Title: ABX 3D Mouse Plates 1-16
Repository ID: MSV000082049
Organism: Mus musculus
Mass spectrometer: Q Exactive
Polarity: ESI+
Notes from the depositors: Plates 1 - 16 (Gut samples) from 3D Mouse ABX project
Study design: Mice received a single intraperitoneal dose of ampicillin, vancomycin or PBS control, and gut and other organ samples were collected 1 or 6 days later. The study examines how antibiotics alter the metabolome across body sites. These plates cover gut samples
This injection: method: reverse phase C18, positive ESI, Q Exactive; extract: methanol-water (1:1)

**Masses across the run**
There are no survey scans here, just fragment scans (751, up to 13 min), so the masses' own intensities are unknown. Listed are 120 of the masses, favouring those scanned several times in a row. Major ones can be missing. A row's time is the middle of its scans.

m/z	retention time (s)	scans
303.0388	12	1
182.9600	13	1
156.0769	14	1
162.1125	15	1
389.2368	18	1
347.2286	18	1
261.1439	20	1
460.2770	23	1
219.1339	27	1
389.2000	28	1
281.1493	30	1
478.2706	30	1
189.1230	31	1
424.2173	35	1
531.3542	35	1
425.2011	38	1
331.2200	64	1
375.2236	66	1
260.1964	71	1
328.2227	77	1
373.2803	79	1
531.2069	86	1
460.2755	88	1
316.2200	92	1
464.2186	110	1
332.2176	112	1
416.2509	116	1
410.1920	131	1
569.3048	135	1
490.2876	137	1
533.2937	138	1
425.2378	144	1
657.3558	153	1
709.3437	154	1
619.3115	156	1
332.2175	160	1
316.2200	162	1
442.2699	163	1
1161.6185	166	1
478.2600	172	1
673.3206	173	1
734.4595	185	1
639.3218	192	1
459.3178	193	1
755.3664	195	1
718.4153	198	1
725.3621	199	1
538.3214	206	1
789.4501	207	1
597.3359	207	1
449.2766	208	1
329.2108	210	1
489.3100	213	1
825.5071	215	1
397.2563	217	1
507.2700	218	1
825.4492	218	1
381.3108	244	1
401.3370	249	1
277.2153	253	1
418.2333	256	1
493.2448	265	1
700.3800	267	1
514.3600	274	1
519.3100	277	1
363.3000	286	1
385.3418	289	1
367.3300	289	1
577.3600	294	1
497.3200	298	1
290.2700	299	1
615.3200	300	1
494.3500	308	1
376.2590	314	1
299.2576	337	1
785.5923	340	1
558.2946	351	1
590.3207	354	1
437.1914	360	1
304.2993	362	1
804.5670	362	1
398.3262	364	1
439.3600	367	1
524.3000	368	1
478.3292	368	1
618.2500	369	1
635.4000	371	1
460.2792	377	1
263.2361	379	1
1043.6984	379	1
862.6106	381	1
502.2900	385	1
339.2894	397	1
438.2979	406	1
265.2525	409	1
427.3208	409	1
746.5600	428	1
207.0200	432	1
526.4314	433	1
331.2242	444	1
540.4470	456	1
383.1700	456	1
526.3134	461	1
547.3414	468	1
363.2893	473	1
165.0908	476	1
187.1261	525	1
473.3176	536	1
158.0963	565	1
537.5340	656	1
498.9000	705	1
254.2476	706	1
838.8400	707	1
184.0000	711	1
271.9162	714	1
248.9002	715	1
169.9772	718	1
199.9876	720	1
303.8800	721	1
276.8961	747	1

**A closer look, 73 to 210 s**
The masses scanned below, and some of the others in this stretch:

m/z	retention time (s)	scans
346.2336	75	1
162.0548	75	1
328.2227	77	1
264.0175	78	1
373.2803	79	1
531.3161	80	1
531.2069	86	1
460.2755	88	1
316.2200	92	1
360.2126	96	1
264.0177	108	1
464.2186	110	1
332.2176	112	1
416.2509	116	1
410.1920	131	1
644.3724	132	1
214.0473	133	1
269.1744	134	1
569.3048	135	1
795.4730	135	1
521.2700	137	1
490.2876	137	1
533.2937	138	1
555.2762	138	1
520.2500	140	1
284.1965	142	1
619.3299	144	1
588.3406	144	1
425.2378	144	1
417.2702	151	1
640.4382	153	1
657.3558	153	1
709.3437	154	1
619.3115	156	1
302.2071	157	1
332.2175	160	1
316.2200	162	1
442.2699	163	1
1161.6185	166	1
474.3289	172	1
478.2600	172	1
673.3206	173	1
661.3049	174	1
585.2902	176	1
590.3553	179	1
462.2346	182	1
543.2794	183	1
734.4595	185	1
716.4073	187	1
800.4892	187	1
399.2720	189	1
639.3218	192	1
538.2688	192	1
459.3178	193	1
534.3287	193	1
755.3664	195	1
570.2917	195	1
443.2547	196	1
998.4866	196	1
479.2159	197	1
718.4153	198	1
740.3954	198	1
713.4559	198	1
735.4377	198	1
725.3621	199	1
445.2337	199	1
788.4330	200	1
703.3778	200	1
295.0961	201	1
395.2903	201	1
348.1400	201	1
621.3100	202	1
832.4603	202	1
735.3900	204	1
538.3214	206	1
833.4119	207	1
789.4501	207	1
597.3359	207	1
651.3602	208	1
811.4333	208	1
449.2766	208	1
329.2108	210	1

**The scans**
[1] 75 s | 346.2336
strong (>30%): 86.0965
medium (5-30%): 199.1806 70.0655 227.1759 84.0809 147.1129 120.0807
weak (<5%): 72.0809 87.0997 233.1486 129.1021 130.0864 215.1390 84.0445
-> [M+H]+ of C16H31N3O5; a weak lead is Leu-Leu-Thr, CC(C)CC(N)C(=O)NC(CC(C)C)C(=O)NC(C(=O)O)C(C)O or something close to it.
Fragment ions: 70.0655 = C4H8N+ | 84.0809 = C5H10N+ | 86.0965 = C5H12N+ | 120.0807 = C8H10N+ | 147.1129 = C6H15N2O2+ | 199.1806 = C11H23N2O+ | 227.1759 = C12H23N2O2+

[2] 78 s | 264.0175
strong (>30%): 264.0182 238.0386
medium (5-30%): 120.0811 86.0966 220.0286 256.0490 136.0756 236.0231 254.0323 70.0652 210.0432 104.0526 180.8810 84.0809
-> Losses from the precursor: CO to 236.0231, CO2 to 220.0286. By mass alone: 70.0652 C4H8N+. Possible markers: 70.0652 (proline immonium).

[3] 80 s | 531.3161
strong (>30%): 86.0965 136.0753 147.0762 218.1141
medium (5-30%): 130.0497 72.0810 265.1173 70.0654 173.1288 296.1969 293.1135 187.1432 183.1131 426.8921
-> Ion formula probably C23H43N6O8+. Another ion of the same compound would help confirm this.
Fragment ions: 70.0654 = C4H8N+ | 72.0810 = C4H10N+ | 86.0965 = C5H12N+ | 130.0497 = C5H8NO3+ | 136.0753 = C8H10NO+ | 147.0762 = C5H11N2O3+ | 173.1288 = C8H17N2O2+ | 183.1131 = C9H15N2O2+ | 218.1141 = C8H16N3O4+ | 296.1969 = C15H26N3O3+

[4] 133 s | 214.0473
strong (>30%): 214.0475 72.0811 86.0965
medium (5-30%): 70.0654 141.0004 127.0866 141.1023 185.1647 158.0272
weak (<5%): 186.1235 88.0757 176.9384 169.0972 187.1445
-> Ion formula C10H9NNaO3+; adduct and structure open. Another ion of the same compound would help confirm this. Some main peaks are unassigned, so the spectrum may be mixed.

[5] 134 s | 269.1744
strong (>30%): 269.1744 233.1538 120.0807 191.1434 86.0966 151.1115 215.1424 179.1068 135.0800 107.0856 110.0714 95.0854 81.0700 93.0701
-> Losses from the precursor: 2 H2O to 233.1538, 3 H2O to 215.1424. By mass alone: 120.0807 C8H10N+, 110.0714 C5H8N3+, 107.0856 C8H11+, 95.0854 C7H11+, 93.0701 C7H9+, 86.0966 C5H12N+, 81.0700 C6H9+. Possible markers: 120.0807 (phenylalanine immonium), 110.0714 (histidine immonium), 86.0966 (leucine or isoleucine immonium).

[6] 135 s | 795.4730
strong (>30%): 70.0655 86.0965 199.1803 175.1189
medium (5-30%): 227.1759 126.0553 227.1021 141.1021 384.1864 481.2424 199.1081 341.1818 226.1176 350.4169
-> Ion formula probably C36H63N10O10+. Another ion of the same compound would help confirm this.
Fragment ions: 70.0655 = C4H8N+ | 86.0965 = C5H12N+ | 126.0553 = C6H8NO2+ | 141.1021 = C7H13N2O+ | 175.1189 = C6H15N4O2+ | 199.1081 = C9H15N2O3+ | 199.1803 = C11H23N2O+ | 227.1021 = C10H15N2O4+ | 227.1759 = C12H23N2O2+

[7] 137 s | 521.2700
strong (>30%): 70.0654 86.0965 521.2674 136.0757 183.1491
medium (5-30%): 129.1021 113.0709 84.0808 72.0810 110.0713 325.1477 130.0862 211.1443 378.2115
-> By mass alone: 136.0757 C8H10NO+, 130.0862 C6H12NO2+, 129.1021 C6H13N2O+, 113.0709 C5H9N2O+, 110.0713 C5H8N3+, 86.0965 C5H12N+, 84.0808 C5H10N+, 72.0810 C4H10N+, 70.0654 C4H8N+. Possible markers: 136.0757 (tyrosine immonium), 110.0713 (histidine immonium), 86.0965 (leucine or isoleucine immonium).

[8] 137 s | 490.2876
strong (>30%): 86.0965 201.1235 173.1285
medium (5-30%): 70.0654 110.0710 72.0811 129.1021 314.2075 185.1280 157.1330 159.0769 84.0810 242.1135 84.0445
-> C21H40N5O8+; most likely C21H39N5O8 as [M+H]+. No structure assigned. This scan alone may not settle the call.
Fragment ions: 70.0654 = C4H8N+ | 72.0811 = C4H10N+ | 84.0445 = C4H6NO+ | 84.0810 = C5H10N+ | 86.0965 = C5H12N+ | 110.0710 = C5H8N3+ | 129.1021 = C6H13N2O+ | 157.1330 = C8H17N2O+ | 159.0769 = C6H11N2O3+ | 173.1285 = C8H17N2O2+ | 185.1280 = C9H17N2O2+ | 201.1235 = C9H17N2O3+ | 242.1135 = C10H16N3O4+ | 314.2075 = C15H28N3O4+

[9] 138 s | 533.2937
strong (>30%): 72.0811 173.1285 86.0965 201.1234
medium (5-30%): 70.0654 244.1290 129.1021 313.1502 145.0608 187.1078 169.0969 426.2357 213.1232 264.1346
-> Ion formula probably C22H41N6O9+.
Fragment ions: 70.0654 = C4H8N+ | 72.0811 = C4H10N+ | 86.0965 = C5H12N+ | 129.1021 = C6H13N2O+ | 145.0608 = C5H9N2O3+ | 169.0969 = C8H13N2O2+ | 173.1285 = C8H17N2O2+ | 187.1078 = C8H15N2O3+ | 201.1234 = C9H17N2O3+ | 213.1232 = C10H17N2O3+ | 244.1290 = C10H18N3O4+ | 264.1346 = C13H18N3O3+ | 426.2357 = C19H32N5O6+

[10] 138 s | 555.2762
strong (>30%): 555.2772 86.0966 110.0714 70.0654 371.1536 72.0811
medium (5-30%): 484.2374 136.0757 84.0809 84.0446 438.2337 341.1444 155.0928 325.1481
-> Ion formula probably C24H39N6O9+. Another ion of the same compound would help confirm this.
Fragment ions: 70.0654 = C4H8N+ | 72.0811 = C4H10N+ | 84.0446 = C4H6NO+ | 84.0809 = C5H10N+ | 86.0966 = C5H12N+ | 110.0714 = C5H8N3+ | 136.0757 = C8H10NO+ | 155.0928 = C6H11N4O+ | 341.1444 = C14H21N4O6+ | 371.1536 = C10H23N6O9+ | 438.2337 = C20H32N5O6+ | 555.2772 = C24H39N6O9+ (precursor)

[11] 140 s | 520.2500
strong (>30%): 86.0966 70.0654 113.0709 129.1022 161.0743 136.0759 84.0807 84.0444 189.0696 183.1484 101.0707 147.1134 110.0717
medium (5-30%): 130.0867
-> Ion formula probably C21H35N7NaO7+. Another ion of the same compound would help confirm this.
Fragment ions: 70.0654 = C4H8N+ | 84.0444 = C4H6NO+ | 84.0807 = C5H10N+ | 86.0966 = C5H12N+ | 101.0707 = C4H9N2O+ | 110.0717 = C5H8N3+ | 113.0709 = C5H9N2O+ | 129.1022 = C6H13N2O+ | 130.0867 = C6H12NO2+ | 136.0759 = C8H10NO+ | 147.1134 = C6H15N2O2+ | 183.1484 = C10H19N2O+ | 189.0696 = C15H9+

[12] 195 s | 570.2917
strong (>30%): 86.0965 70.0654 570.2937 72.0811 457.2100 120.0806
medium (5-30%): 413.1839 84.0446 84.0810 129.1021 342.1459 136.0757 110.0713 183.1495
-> By mass alone: 136.0757 C8H10NO+, 129.1021 C6H13N2O+, 120.0806 C8H10N+, 110.0713 C5H8N3+, 86.0965 C5H12N+, 84.0810 C5H10N+, 84.0446 C4H6NO+, 72.0811 C4H10N+, 70.0654 C4H8N+. Possible markers: 136.0757 (tyrosine immonium), 120.0806 (phenylalanine immonium), 86.0965 (leucine or isoleucine immonium). Tentative formulas, best first: C29H40N5O7+ 0.09.

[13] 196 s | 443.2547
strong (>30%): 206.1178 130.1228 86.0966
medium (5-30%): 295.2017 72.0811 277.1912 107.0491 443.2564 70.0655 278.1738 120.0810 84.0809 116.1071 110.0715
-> C25H35N2O5+; most likely C25H34N2O5 as [M+H]+. No structure assigned. This scan alone may not settle the call.
Fragment ions: 70.0655 = C4H8N+ | 72.0811 = C4H10N+ | 84.0809 = C5H10N+ | 86.0966 = C5H12N+ | 107.0491 = C7H7O+ | 116.1071 = C6H14NO+ | 120.0810 = C8H10N+ | 130.1228 = C7H16NO+ | 206.1178 = C12H16NO2+ | 277.1912 = C16H25N2O2+ | 278.1738 = C16H24NO3+ | 295.2017 = C16H27N2O3+ | 443.2564 = C25H35N2O5+ (precursor)
Structure candidates for C25H34N2O5 [M+H]+, most likely first: O=C(CCc1ccc(O)cc1)NCCCN(CCCCO)C(=O)CCc1ccc(O)cc1 (in silico), p=0.13 | other, p=0.87

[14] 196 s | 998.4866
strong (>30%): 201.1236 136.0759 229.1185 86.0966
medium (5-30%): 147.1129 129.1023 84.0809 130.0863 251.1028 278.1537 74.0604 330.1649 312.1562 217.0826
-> C44H72N9O15S+; most likely C44H71N9O15S as [M+H]+. No structure assigned.
Fragment ions: 74.0604 = C3H8NO+ | 84.0809 = C5H10N+ | 86.0966 = C5H12N+ | 129.1023 = C6H13N2O+ | 130.0863 = C6H12NO2+ | 136.0759 = C8H10NO+ | 147.1129 = C6H15N2O2+ | 201.1236 = C9H17N2O3+
Structure candidates for C44H71N9O15S [M+H]+, most likely first: CSCCC(NC(=O)C(CC(C)C)NC(=O)C(Cc1ccc(O)cc1)NC(=O)C(CC(=O)O)NC(=O)C(NC(=O)C(CC(C)C)NC(=O)C(N)CC(=O)O)C(C)O)C(=O)NC(CCCCN)C(=O)O (in silico), p=0.10 | other, p=0.90

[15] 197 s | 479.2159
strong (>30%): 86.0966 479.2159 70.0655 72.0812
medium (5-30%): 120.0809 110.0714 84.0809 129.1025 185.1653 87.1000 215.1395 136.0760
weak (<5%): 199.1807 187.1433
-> By mass alone: 136.0760 C8H10NO+, 129.1025 C6H13N2O+, 120.0809 C8H10N+, 110.0714 C5H8N3+, 86.0966 C5H12N+, 84.0809 C5H10N+, 72.0812 C4H10N+, 70.0655 C4H8N+. Possible markers: 120.0809 (phenylalanine immonium), 110.0714 (histidine immonium), 86.0966 (leucine or isoleucine immonium).

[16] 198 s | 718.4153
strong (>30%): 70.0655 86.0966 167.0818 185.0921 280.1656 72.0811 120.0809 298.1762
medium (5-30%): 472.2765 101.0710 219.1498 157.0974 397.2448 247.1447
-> C35H56N7O9+; most likely C35H55N7O9 as [M+H]+. No structure assigned.
Fragment ions: 70.0655 = C4H8N+ | 72.0811 = C4H10N+ | 86.0966 = C5H12N+ | 101.0710 = C4H9N2O+ | 120.0809 = C8H10N+ | 157.0974 = C7H13N2O2+ | 167.0818 = C8H11N2O2+ | 185.0921 = C8H13N2O3+ | 219.1498 = C13H19N2O+ | 247.1447 = C14H19N2O2+ | 280.1656 = C14H22N3O3+ | 472.2765 = C21H38N5O7+

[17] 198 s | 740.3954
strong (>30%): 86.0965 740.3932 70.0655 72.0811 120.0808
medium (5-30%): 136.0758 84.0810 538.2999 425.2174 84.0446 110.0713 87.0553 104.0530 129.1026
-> Appears at about the same time as scan 16, and together they fit one molecule, C35H55N7O9, as [M+H]+ there and [M+Na]+ here. The ion is then C35H55N7NaO9+.
Fragment ions: 70.0655 = C4H8N+ | 72.0811 = C4H10N+ | 84.0446 = C4H6NO+ | 84.0810 = C5H10N+ | 86.0965 = C5H12N+ | 87.0553 = C3H7N2O+ | 110.0713 = C5H8N3+ | 120.0808 = C8H10N+ | 129.1026 = C6H13N2O+ | 136.0758 = C8H10NO+ | 740.3932 = C35H55N7NaO9+ (precursor)

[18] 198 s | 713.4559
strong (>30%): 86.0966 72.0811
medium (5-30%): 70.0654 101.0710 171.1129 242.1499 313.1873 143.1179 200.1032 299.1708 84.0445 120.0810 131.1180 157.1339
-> Ion formula probably C33H61N8O9+.
Fragment ions: 70.0654 = C4H8N+ | 72.0811 = C4H10N+ | 84.0445 = C4H6NO+ | 86.0966 = C5H12N+ | 101.0710 = C4H9N2O+ | 120.0810 = C8H10N+ | 131.1180 = C6H15N2O+ | 143.1179 = C7H15N2O+ | 157.1339 = C8H17N2O+ | 171.1129 = C8H15N2O2+ | 200.1032 = C8H14N3O3+ | 242.1499 = C11H20N3O3+

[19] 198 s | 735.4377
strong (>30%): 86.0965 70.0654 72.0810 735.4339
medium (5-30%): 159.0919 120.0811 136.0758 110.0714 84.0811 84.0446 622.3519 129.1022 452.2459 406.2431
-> Ion formula probably C35H59N8O9+. Another ion of the same compound would help confirm this.
Fragment ions: 70.0654 = C4H8N+ | 72.0810 = C4H10N+ | 84.0446 = C4H6NO+ | 84.0811 = C5H10N+ | 86.0965 = C5H12N+ | 110.0714 = C5H8N3+ | 120.0811 = C8H10N+ | 129.1022 = C6H13N2O+ | 136.0758 = C8H10NO+ | 159.0919 = C10H11N2+ | 452.2459 = C16H34N7O8+ | 735.4339 = C35H59N8O9+ (precursor)

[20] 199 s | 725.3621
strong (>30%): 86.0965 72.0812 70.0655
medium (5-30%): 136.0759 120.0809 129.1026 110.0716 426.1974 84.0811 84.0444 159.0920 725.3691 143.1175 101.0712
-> By mass alone: 159.0920 C10H11N2+, 136.0759 C8H10NO+, 129.1026 C6H13N2O+, 120.0809 C8H10N+, 101.0712 C4H9N2O+, 86.0965 C5H12N+, 84.0811 C5H10N+, 84.0444 C4H6NO+, 72.0812 C4H10N+, 70.0655 C4H8N+. Possible markers: 136.0759 (tyrosine immonium), 120.0809 (phenylalanine immonium), 86.0965 (leucine or isoleucine immonium).

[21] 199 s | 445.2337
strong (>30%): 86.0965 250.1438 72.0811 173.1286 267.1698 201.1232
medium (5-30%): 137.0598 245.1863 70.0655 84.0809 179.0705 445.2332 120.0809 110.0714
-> [M+H]+ of C24H32N2O6; best candidate, uncertain: JBIR-94, COc1cc(CCC(=O)NCCCCNC(=O)CCc2ccc(O)c(OC)c2)ccc1O.
Fragment ions: 70.0655 = C4H8N+ | 72.0811 = C4H10N+ | 84.0809 = C5H10N+ | 86.0965 = C5H12N+ | 120.0809 = C8H10N+ | 137.0598 = C8H9O2+ | 173.1286 = C8H17N2O2+ | 179.0705 = C10H11O3+ | 201.1232 = C9H17N2O3+ | 245.1863 = C12H25N2O3+ | 250.1438 = C14H20NO3+ | 267.1698 = C14H23N2O3+ | 445.2332 = C24H33N2O6+ (precursor)
Structure candidates for C24H32N2O6 [M+H]+, most likely first: JBIR-94, COc1cc(CCC(=O)NCCCCNC(=O)CCc2ccc(O)c(OC)c2)ccc1O, p=0.60 | COc1ccc(CCC(=O)NCCCCNC(=O)CCc2ccc(OC)c(O)c2)cc1O (in silico), p=0.03 | other, p=0.37

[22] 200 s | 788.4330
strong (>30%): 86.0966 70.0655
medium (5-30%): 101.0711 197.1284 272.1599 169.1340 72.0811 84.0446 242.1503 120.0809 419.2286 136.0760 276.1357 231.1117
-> C37H58N9O10+; most likely C37H57N9O10 as [M+H]+. No structure assigned.
Fragment ions: 70.0655 = C4H8N+ | 72.0811 = C4H10N+ | 84.0446 = C4H6NO+ | 86.0966 = C5H12N+ | 101.0711 = C4H9N2O+ | 120.0809 = C8H10N+ | 136.0760 = C8H10NO+ | 169.1340 = C9H17N2O+ | 197.1284 = C10H17N2O2+ | 242.1503 = C11H20N3O3+ | 272.1599 = C12H22N3O4+ | 276.1357 = C16H20O4+•

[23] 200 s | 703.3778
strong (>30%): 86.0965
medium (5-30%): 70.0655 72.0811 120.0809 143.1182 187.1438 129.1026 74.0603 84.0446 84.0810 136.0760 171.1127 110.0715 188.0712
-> By mass alone: 143.1182 C7H15N2O+, 136.0760 C8H10NO+, 129.1026 C6H13N2O+, 120.0809 C8H10N+, 110.0715 C5H8N3+, 86.0965 C5H12N+, 84.0810 C5H10N+, 84.0446 C4H6NO+, 74.0603 C3H8NO+, 72.0811 C4H10N+, 70.0655 C4H8N+. Possible markers: 120.0809 (phenylalanine immonium), 86.0965 (leucine or isoleucine immonium), 70.0655 (proline immonium).

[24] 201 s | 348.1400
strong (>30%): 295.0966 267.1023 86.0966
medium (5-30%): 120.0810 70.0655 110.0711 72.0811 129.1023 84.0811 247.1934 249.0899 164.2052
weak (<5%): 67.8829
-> Ion formula probably C13H22N3O8+. This spectrum alone may not be enough to confirm it. Some main peaks are unassigned, so the spectrum may be mixed.

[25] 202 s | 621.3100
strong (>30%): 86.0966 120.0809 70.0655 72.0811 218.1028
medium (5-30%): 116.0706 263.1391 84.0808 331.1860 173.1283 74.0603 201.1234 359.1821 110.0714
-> Ion formula probably C30H45N4O10+. Another ion of the same compound would help confirm this.
Fragment ions: 70.0655 = C4H8N+ | 72.0811 = C4H10N+ | 74.0603 = C3H8NO+ | 84.0808 = C5H10N+ | 86.0966 = C5H12N+ | 110.0714 = C5H8N3+ | 116.0706 = C5H10NO2+ | 120.0809 = C8H10N+ | 173.1283 = C8H17N2O2+ | 201.1234 = C9H17N2O3+ | 218.1028 = C9H16NO5+ | 263.1391 = C14H19N2O3+ | 331.1860 = C15H27N2O6+ | 359.1821 = C16H27N2O7+

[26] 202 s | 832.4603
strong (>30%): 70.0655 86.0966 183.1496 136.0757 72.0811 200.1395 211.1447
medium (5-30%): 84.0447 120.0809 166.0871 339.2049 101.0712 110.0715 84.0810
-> By mass alone: 166.0871 C9H12NO2+, 136.0757 C8H10NO+, 120.0809 C8H10N+, 110.0715 C5H8N3+, 101.0712 C4H9N2O+, 86.0966 C5H12N+, 84.0810 C5H10N+, 84.0447 C4H6NO+, 72.0811 C4H10N+, 70.0655 C4H8N+. Possible markers: 136.0757 (tyrosine immonium), 120.0809 (phenylalanine immonium), 110.0715 (histidine immonium).

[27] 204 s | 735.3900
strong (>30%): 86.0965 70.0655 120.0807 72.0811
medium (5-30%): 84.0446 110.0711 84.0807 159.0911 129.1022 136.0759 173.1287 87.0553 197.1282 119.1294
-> By mass alone: 173.1287 C8H17N2O2+, 159.0911 C10H11N2+, 136.0759 C8H10NO+, 129.1022 C6H13N2O+, 120.0807 C8H10N+, 119.1294 C4H15N4+, 110.0711 C5H8N3+, 87.0553 C3H7N2O+, 86.0965 C5H12N+, 84.0807 C5H10N+, 84.0446 C4H6NO+, 72.0811 C4H10N+, 70.0655 C4H8N+. Possible markers: 120.0807 (phenylalanine immonium), 110.0711 (histidine immonium), 86.0965 (leucine or isoleucine immonium).

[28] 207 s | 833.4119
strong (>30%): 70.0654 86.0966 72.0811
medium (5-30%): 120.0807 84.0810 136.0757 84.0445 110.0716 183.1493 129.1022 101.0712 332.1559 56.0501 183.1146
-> By mass alone: 136.0757 C8H10NO+, 129.1022 C6H13N2O+, 120.0807 C8H10N+, 101.0712 C4H9N2O+, 86.0966 C5H12N+, 84.0810 C5H10N+, 84.0445 C4H6NO+, 72.0811 C4H10N+, 70.0654 C4H8N+, 56.0501 C3H6N+. Possible markers: 136.0757 (tyrosine immonium), 120.0807 (phenylalanine immonium), 86.0966 (leucine or isoleucine immonium).

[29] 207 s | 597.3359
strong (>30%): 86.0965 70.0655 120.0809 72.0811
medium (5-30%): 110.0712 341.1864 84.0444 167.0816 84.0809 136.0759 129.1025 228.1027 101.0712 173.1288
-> By mass alone: 173.1288 C8H17N2O2+, 167.0816 C8H11N2O2+, 136.0759 C8H10NO+, 129.1025 C6H13N2O+, 120.0809 C8H10N+, 110.0712 C5H8N3+, 101.0712 C4H9N2O+, 86.0965 C5H12N+, 84.0809 C5H10N+, 84.0444 C4H6NO+, 72.0811 C4H10N+, 70.0655 C4H8N+. Possible markers: 120.0809 (phenylalanine immonium), 110.0712 (histidine immonium), 86.0965 (leucine or isoleucine immonium).

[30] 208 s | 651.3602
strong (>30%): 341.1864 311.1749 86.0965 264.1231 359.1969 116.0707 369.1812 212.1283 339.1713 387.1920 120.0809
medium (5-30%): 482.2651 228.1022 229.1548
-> Ion formula probably C32H51N4O10+.
Fragment ions: 86.0965 = C5H12N+ | 116.0707 = C5H10NO2+ | 120.0809 = C8H10N+ | 212.1283 = C11H18NO3+ | 228.1022 = C14H14NO2+ | 229.1548 = C11H21N2O3+ | 264.1231 = C14H18NO4+ | 311.1749 = C19H23N2O2+ | 339.1713 = C20H23N2O3+ | 341.1864 = C20H25N2O3+ | 359.1969 = C20H27N2O4+ | 369.1812 = C21H25N2O4+ | 387.1920 = C21H27N2O5+ | 482.2651 = C29H38O6+•

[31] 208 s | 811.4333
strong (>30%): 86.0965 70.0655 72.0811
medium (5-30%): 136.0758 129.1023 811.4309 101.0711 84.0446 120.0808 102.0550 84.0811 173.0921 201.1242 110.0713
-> C38H60N8NaO10+; most likely C38H60N8O10 as [M+Na]+. No structure assigned. Class: Polypeptides. Another ion of the same compound would help confirm this.
Fragment ions: 70.0655 = C4H8N+ | 72.0811 = C4H10N+ | 84.0446 = C4H6NO+ | 84.0811 = C5H10N+ | 86.0965 = C5H12N+ | 101.0711 = C4H9N2O+ | 102.0550 = C4H8NO2+ | 110.0713 = C5H8N3+ | 120.0808 = C8H10N+ | 129.1023 = C6H13N2O+ | 136.0758 = C8H10NO+ | 173.0921 = C7H13N2O3+ | 811.4309 = C38H60N8NaO10+ (precursor)

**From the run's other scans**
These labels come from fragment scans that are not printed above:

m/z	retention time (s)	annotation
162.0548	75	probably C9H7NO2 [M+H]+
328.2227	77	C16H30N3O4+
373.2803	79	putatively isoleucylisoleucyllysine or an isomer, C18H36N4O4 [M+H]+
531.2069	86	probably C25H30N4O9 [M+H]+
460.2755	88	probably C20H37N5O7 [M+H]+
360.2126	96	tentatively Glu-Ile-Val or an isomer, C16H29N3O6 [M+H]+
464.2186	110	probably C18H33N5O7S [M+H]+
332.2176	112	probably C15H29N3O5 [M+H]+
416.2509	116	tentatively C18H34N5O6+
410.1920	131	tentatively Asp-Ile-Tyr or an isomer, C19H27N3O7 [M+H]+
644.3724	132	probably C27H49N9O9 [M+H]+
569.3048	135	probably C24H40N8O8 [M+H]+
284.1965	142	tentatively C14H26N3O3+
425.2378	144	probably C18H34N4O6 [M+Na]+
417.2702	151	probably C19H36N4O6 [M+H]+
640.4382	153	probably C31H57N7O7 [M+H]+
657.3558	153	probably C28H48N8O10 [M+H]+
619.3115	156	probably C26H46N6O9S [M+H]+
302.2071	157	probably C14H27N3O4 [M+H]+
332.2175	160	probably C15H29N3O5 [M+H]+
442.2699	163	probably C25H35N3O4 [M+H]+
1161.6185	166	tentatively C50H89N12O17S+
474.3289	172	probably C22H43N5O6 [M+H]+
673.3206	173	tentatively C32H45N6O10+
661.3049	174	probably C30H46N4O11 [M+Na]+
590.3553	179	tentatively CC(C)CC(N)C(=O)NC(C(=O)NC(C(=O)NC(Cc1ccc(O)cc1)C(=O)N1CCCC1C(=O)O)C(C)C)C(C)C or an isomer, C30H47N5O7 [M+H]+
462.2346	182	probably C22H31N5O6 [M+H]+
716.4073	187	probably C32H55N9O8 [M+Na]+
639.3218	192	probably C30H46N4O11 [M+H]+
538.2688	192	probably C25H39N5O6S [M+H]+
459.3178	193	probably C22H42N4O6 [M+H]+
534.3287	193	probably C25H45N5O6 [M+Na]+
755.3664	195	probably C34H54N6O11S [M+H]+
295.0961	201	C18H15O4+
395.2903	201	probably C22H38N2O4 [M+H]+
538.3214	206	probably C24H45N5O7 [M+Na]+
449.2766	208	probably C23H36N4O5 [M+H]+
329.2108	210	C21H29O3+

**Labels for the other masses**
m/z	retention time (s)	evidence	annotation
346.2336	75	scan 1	tentatively Leu-Leu-Thr or an isomer, C16H31N3O5 [M+H]+
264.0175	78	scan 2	no label
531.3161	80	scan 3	tentatively C23H43N6O8+
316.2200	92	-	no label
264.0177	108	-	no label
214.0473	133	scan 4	probably C10H9NNaO3+ (the spectrum may be mixed)
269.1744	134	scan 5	no label
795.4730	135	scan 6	tentatively C36H63N10O10+
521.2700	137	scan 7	no label
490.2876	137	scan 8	probably C21H39N5O8 [M+H]+
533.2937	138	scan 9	tentatively C22H41N6O9+
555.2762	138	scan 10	tentatively C24H39N6O9+
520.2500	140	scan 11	tentatively C21H35N7NaO7+
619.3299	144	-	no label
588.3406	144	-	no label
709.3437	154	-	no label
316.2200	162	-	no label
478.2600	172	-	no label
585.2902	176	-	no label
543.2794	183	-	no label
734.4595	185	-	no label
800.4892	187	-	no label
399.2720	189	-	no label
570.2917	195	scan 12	no label
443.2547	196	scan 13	probably C25H34N2O5 [M+H]+
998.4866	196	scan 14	probably C44H71N9O15S [M+H]+
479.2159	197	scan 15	no label
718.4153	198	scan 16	probably C35H55N7O9 [M+H]+
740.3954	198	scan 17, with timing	probably [M+Na]+ of the molecule that gives 718.4153 (C35H55N7O9)
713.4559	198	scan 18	tentatively C33H61N8O9+
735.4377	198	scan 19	tentatively C35H59N8O9+
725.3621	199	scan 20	no label
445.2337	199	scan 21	tentatively JBIR-94, C24H32N2O6 [M+H]+
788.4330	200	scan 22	probably C37H57N9O10 [M+H]+
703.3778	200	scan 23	no label
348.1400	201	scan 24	tentatively C13H22N3O8+ (the spectrum may be mixed)
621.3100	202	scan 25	tentatively C30H45N4O10+
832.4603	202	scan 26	no label
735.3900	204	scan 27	no label
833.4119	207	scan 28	no label
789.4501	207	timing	probably [M+H]+ of the molecule that gives 811.4333 (C38H60N8O10)
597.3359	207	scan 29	no label
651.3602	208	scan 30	tentatively C32H51N4O10+
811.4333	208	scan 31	probably C38H60N8O10 [M+Na]+

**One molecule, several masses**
- At 198 s, 2 masses probably come from one molecule, C35H55N7O9: 718.4153 [M+H]+ and 740.3954 [M+Na]+.
- At 208 s, 2 masses probably come from one molecule, C38H60N8O10: 811.4333 [M+Na]+ and 789.4501 [M+H]+.